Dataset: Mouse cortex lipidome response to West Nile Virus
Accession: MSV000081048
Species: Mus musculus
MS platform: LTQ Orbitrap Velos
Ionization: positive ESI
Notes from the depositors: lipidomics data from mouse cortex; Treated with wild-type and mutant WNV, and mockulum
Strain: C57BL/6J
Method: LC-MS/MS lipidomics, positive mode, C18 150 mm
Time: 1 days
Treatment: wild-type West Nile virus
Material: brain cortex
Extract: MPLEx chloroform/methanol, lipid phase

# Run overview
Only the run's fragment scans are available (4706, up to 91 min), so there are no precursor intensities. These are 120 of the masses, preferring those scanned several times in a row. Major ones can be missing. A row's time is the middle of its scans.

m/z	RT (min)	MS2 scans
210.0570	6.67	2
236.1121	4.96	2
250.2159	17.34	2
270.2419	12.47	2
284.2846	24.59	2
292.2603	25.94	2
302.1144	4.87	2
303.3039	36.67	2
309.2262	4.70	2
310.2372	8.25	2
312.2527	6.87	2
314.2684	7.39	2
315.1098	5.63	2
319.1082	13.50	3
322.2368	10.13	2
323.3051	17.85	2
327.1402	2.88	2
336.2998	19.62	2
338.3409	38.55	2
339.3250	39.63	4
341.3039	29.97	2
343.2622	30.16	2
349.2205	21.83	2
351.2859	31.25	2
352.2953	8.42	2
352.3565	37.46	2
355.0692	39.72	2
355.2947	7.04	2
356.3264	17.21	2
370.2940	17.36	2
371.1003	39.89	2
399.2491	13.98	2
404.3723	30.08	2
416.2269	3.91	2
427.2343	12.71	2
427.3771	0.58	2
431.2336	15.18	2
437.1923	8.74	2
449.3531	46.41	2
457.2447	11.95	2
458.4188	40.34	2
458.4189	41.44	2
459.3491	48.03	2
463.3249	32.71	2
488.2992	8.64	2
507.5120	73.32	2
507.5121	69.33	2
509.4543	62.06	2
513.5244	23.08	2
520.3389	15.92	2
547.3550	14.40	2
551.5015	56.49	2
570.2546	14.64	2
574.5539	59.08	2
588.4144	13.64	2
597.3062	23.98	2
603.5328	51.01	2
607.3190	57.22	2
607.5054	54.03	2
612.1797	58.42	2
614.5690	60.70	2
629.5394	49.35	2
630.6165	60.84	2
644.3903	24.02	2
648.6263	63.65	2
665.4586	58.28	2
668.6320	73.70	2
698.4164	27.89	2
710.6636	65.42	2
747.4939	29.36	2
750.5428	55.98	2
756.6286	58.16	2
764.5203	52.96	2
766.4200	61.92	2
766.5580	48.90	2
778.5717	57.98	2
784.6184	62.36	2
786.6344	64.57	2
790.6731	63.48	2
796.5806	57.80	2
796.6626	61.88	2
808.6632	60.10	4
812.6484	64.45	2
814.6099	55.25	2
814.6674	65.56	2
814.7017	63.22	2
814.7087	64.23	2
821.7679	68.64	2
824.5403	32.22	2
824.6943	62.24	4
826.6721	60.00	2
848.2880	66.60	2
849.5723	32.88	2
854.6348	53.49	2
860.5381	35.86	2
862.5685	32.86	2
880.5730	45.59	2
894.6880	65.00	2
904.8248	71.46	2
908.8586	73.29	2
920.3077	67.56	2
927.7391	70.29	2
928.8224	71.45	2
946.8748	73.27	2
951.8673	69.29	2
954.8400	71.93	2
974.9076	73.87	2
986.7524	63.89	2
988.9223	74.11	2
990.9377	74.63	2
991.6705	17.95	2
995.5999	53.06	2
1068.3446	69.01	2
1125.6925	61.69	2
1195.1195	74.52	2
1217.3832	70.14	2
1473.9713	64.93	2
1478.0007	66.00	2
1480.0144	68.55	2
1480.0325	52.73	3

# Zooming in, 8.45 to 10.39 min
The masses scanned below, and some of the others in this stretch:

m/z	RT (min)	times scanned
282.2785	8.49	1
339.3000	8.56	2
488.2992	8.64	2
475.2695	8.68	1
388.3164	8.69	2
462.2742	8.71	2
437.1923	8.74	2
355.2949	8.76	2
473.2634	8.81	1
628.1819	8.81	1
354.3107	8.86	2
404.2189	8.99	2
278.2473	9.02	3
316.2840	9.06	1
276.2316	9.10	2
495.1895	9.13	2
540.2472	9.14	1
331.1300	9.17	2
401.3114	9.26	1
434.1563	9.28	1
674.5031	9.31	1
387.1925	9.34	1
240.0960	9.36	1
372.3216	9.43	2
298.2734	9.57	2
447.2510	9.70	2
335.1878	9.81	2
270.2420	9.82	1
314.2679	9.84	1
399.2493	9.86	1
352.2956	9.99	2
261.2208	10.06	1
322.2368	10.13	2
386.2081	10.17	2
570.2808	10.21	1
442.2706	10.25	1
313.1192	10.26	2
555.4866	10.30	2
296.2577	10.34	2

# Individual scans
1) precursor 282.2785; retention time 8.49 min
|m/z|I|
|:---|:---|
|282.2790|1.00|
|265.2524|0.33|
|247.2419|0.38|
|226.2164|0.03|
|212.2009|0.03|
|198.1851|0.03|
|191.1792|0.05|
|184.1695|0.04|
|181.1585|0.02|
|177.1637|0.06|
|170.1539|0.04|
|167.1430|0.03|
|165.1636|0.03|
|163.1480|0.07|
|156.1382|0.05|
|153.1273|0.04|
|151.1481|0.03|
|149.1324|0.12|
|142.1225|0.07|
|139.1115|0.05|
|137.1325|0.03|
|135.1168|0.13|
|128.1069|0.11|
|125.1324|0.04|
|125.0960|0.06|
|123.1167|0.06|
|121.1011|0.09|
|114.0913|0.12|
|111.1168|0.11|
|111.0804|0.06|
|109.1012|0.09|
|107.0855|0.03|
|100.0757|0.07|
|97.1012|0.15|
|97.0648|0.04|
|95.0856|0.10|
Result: Tentatively the lipid FA 18:1 amide (C18H35NO, [M+H]+).
Peak formulas, by exact mass: 95.0856 = C7H11+; 97.0648 = C6H9O+; 97.1012 = C7H13+; 100.0757 = C5H10NO+; 107.0855 = C8H11+; 109.1012 = C8H13+; 111.0804 = C7H11O+; 111.1168 = C8H15+; 114.0913 = C6H12NO+; 121.1011 = C9H13+; 123.1167 = C9H15+; 125.0960 = C8H13O+; 125.1324 = C9H17+; 128.1069 = C7H14NO+; 135.1168 = C10H15+; 137.1325 = C10H17+; 139.1115 = C9H15O+; 142.1225 = C8H16NO+; 149.1324 = C11H17+; 151.1481 = C11H19+; 153.1273 = C10H17O+; 156.1382 = C9H18NO+; 165.1636 = C12H21+; 167.1430 = C11H19O+; 170.1539 = C10H20NO+; 181.1585 = C12H21O+; 184.1695 = C11H22NO+; 198.1851 = C12H24NO+; 212.2009 = C13H26NO+; 226.2164 = C14H28NO+; 247.2419 = C18H31+; 265.2524 = C18H33O+; 282.2790 = precursor

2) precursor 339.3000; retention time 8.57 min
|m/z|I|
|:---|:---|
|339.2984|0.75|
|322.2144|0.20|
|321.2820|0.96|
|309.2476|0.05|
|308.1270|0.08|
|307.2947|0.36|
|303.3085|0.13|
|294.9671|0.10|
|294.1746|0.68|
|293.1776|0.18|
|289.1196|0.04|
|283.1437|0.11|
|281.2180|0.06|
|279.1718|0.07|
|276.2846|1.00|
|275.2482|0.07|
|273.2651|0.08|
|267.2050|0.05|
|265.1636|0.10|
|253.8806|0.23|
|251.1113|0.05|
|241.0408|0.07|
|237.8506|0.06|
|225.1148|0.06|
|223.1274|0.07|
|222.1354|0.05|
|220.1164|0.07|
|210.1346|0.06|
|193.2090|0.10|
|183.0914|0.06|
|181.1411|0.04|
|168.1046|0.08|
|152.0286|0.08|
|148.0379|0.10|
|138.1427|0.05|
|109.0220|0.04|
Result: Tentative composition C20H39N2O2+. This scan alone may not settle the call. Much of the strong signal is not assigned to this ion.

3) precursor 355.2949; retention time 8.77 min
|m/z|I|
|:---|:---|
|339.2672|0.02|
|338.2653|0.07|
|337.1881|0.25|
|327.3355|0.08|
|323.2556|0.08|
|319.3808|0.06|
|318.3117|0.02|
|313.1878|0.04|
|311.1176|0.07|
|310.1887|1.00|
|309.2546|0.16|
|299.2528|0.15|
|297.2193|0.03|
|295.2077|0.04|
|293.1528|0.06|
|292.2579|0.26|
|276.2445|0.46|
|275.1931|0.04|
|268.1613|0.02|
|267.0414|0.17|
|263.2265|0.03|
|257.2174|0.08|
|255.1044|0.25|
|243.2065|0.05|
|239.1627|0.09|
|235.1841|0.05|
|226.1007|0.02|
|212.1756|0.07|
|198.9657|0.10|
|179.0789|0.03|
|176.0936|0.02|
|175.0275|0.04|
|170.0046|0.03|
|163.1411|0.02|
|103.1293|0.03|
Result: Reads as siloxane background ion. This scan alone may not settle the call.

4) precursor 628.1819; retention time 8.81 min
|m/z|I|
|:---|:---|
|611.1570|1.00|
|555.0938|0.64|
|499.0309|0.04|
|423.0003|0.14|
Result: Precursor loses NH3 to 611.1570. Candidate ion formulas, none certain: C22H34N3O18+ 0.47; C25H35NNaO16+ 0.34; C20H39NO19P+ 0.09. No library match.

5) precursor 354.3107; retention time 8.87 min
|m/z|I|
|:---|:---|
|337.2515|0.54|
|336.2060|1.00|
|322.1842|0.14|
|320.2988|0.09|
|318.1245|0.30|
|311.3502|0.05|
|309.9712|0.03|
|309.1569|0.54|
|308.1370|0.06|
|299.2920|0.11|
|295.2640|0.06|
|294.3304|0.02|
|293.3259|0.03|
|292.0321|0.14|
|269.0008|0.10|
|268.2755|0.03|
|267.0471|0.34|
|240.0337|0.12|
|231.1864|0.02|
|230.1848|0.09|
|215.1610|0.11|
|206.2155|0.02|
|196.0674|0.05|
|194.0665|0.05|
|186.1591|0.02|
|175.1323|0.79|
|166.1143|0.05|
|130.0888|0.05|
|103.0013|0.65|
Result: Reads as siloxane background ion. This scan alone may not settle the call.

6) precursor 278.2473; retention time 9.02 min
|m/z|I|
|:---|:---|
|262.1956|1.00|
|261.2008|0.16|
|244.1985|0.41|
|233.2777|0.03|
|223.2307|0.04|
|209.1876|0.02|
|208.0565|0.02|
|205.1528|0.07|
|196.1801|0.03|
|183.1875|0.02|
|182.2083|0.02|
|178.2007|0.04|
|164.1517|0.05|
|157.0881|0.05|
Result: Composition C18H32NO+; not identified further. This scan alone may not settle the call. Much of the strong signal is not assigned to this ion.

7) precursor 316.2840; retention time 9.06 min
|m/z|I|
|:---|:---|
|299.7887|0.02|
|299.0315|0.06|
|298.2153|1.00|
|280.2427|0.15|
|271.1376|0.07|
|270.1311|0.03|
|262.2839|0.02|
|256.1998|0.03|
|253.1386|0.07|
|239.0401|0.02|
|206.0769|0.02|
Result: Tentative composition C18H38NO3+. Much of the strong signal is not assigned to this ion.

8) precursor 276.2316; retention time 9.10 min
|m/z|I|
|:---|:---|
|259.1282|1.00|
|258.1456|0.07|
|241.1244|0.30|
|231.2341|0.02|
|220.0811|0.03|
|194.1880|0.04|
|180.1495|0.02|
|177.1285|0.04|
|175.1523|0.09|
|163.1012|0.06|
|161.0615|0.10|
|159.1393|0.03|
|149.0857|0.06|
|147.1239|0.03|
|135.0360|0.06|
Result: Composition C18H30NO+; not identified further. This scan alone may not settle the call. Much of the strong signal is not assigned to this ion.

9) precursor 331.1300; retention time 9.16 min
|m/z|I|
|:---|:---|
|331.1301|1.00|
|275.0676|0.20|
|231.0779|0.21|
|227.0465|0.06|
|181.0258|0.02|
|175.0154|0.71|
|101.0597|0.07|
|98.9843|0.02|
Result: Tentative composition C15H24O6P+.
Structure candidates for C15H23O6P [M+H]+, most likely first: CCCCOP(=O)(OCC1(CO)COC1)Oc1ccccc1 (in silico) 15%; something else 85%
Peak formulas, by exact mass: 101.0597 = C5H9O2+; 175.0154 = C6H8O4P+; 227.0465 = C10H12O4P+; 231.0779 = C10H16O4P+; 275.0676 = C11H16O6P+; 331.1301 = precursor

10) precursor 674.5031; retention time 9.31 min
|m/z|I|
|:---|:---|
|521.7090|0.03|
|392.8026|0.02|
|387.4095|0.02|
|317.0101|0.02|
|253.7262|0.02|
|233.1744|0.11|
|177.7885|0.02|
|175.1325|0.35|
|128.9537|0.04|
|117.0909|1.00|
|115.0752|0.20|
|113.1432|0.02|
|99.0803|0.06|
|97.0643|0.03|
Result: Tentatively PPG (11), CC(O)COC(C)COC(C)COC(C)COC(C)COC(C)COC(C)COC(C)COC(C)COC(C)COC(C)CO (C33H68O12, [M+NH4]+).
Structure candidates for C33H68O12 [M+NH4]+, most likely first: PPG (11), CC(O)COC(C)COC(C)COC(C)COC(C)COC(C)COC(C)COC(C)COC(C)COC(C)COC(C)CO 70%; something else 30%
Peak formulas, by exact mass: 99.0803 = C6H11O+; 115.0752 = C6H11O2+; 117.0909 = C6H13O2+; 175.1325 = C9H19O3+; 233.1744 = C12H25O4+

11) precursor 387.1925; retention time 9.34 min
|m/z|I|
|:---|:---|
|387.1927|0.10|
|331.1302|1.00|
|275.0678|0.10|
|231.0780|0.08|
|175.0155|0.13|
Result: Precursor loses C4H8 to 331.1302. Candidate ion formulas, none certain: C19H32O6P+ 0.20. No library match.

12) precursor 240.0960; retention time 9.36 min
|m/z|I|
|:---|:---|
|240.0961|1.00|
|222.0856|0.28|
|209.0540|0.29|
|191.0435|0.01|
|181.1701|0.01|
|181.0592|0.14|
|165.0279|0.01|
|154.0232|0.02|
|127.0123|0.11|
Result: Precursor loses H2O to 222.0856, CH5N to 209.0540. No formula scored well. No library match.

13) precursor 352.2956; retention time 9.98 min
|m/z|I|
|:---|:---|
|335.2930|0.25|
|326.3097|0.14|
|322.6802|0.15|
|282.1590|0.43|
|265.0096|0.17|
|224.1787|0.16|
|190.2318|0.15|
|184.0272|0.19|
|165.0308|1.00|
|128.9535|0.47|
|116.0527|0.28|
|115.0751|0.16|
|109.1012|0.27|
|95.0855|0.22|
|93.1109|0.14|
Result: Low-mass fragments fit 115.0751 C6H11O2+, 109.1012 C8H13+, 95.0855 C7H11+. No formula scored well. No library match.

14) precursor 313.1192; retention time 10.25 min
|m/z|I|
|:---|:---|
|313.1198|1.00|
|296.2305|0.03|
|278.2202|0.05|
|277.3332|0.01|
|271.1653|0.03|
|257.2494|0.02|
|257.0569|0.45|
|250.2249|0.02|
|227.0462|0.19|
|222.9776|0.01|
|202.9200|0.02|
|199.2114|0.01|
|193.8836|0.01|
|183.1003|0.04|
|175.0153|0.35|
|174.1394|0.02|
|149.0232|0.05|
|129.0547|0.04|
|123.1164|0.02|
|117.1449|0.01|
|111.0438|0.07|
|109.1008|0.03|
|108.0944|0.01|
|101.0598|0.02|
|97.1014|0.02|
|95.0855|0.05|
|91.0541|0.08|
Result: Precursor loses C4H8 to 257.0569. Low-mass fragments fit 129.0547 C6H9O3+, 111.0438 C6H7O2+, 109.1008 C8H13+, 95.0855 C7H11+, 91.0541 C7H7+. Commonly read as 91.0541 (benzyl or tropylium), though other structures fit. Candidate ion formulas, none certain: C15H22O5P+ 0.45; C16H22ClO4+ 0.08. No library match.

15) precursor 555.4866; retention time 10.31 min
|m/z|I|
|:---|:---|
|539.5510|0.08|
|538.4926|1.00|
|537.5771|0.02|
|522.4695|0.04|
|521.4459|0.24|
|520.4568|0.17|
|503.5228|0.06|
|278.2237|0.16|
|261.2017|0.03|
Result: Tentative composition C36H63N2O2+. This scan alone may not settle the call.

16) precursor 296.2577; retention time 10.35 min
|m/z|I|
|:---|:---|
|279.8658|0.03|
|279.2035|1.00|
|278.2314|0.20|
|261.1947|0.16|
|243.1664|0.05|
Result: Composition C18H34NO2+; not identified further. This scan alone may not settle the call. Much of the strong signal is not assigned to this ion.

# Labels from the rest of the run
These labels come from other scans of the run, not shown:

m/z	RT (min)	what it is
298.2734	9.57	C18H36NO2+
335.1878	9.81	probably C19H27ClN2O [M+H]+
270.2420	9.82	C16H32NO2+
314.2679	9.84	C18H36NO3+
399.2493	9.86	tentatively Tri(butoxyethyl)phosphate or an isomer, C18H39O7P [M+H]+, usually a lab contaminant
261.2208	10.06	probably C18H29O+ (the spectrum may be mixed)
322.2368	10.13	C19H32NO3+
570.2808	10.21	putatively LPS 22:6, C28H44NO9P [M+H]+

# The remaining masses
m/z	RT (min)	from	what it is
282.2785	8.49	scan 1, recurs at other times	tentatively FA 18:1 amide, C18H35NO [M+H]+, usually a lab contaminant (perhaps background, or a peak's tail)
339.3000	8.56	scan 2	tentatively C20H39N2O2+ (the spectrum may be mixed)
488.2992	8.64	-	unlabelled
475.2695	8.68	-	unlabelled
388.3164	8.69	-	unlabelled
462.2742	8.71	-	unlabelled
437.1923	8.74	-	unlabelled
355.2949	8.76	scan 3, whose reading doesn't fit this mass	unlabelled
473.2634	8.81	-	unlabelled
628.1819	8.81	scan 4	unlabelled
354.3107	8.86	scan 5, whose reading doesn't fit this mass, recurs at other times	unlabelled (perhaps background, or a peak's tail)
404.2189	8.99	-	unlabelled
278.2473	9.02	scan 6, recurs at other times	probably C18H32NO+ (the spectrum may be mixed) (perhaps background, or a peak's tail)
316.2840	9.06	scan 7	tentatively C18H38NO3+ (the spectrum may be mixed)
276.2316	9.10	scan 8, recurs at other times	probably C18H30NO+ (the spectrum may be mixed) (perhaps background, or a peak's tail)
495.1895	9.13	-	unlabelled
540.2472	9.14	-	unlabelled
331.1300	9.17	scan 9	tentatively C15H24O6P+
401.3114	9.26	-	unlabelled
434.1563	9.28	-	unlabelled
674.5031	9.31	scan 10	tentatively PPG (11), C33H68O12 [M+NH4]+, usually a lab contaminant
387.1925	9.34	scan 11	unlabelled
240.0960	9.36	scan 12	unlabelled
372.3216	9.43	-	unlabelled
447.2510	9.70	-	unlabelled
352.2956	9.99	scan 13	unlabelled
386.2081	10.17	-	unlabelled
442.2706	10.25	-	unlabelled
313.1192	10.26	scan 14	unlabelled
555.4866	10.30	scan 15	tentatively C36H63N2O2+
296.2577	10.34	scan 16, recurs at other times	probably C18H34NO2+ (the spectrum may be mixed) (perhaps background, or a peak's tail)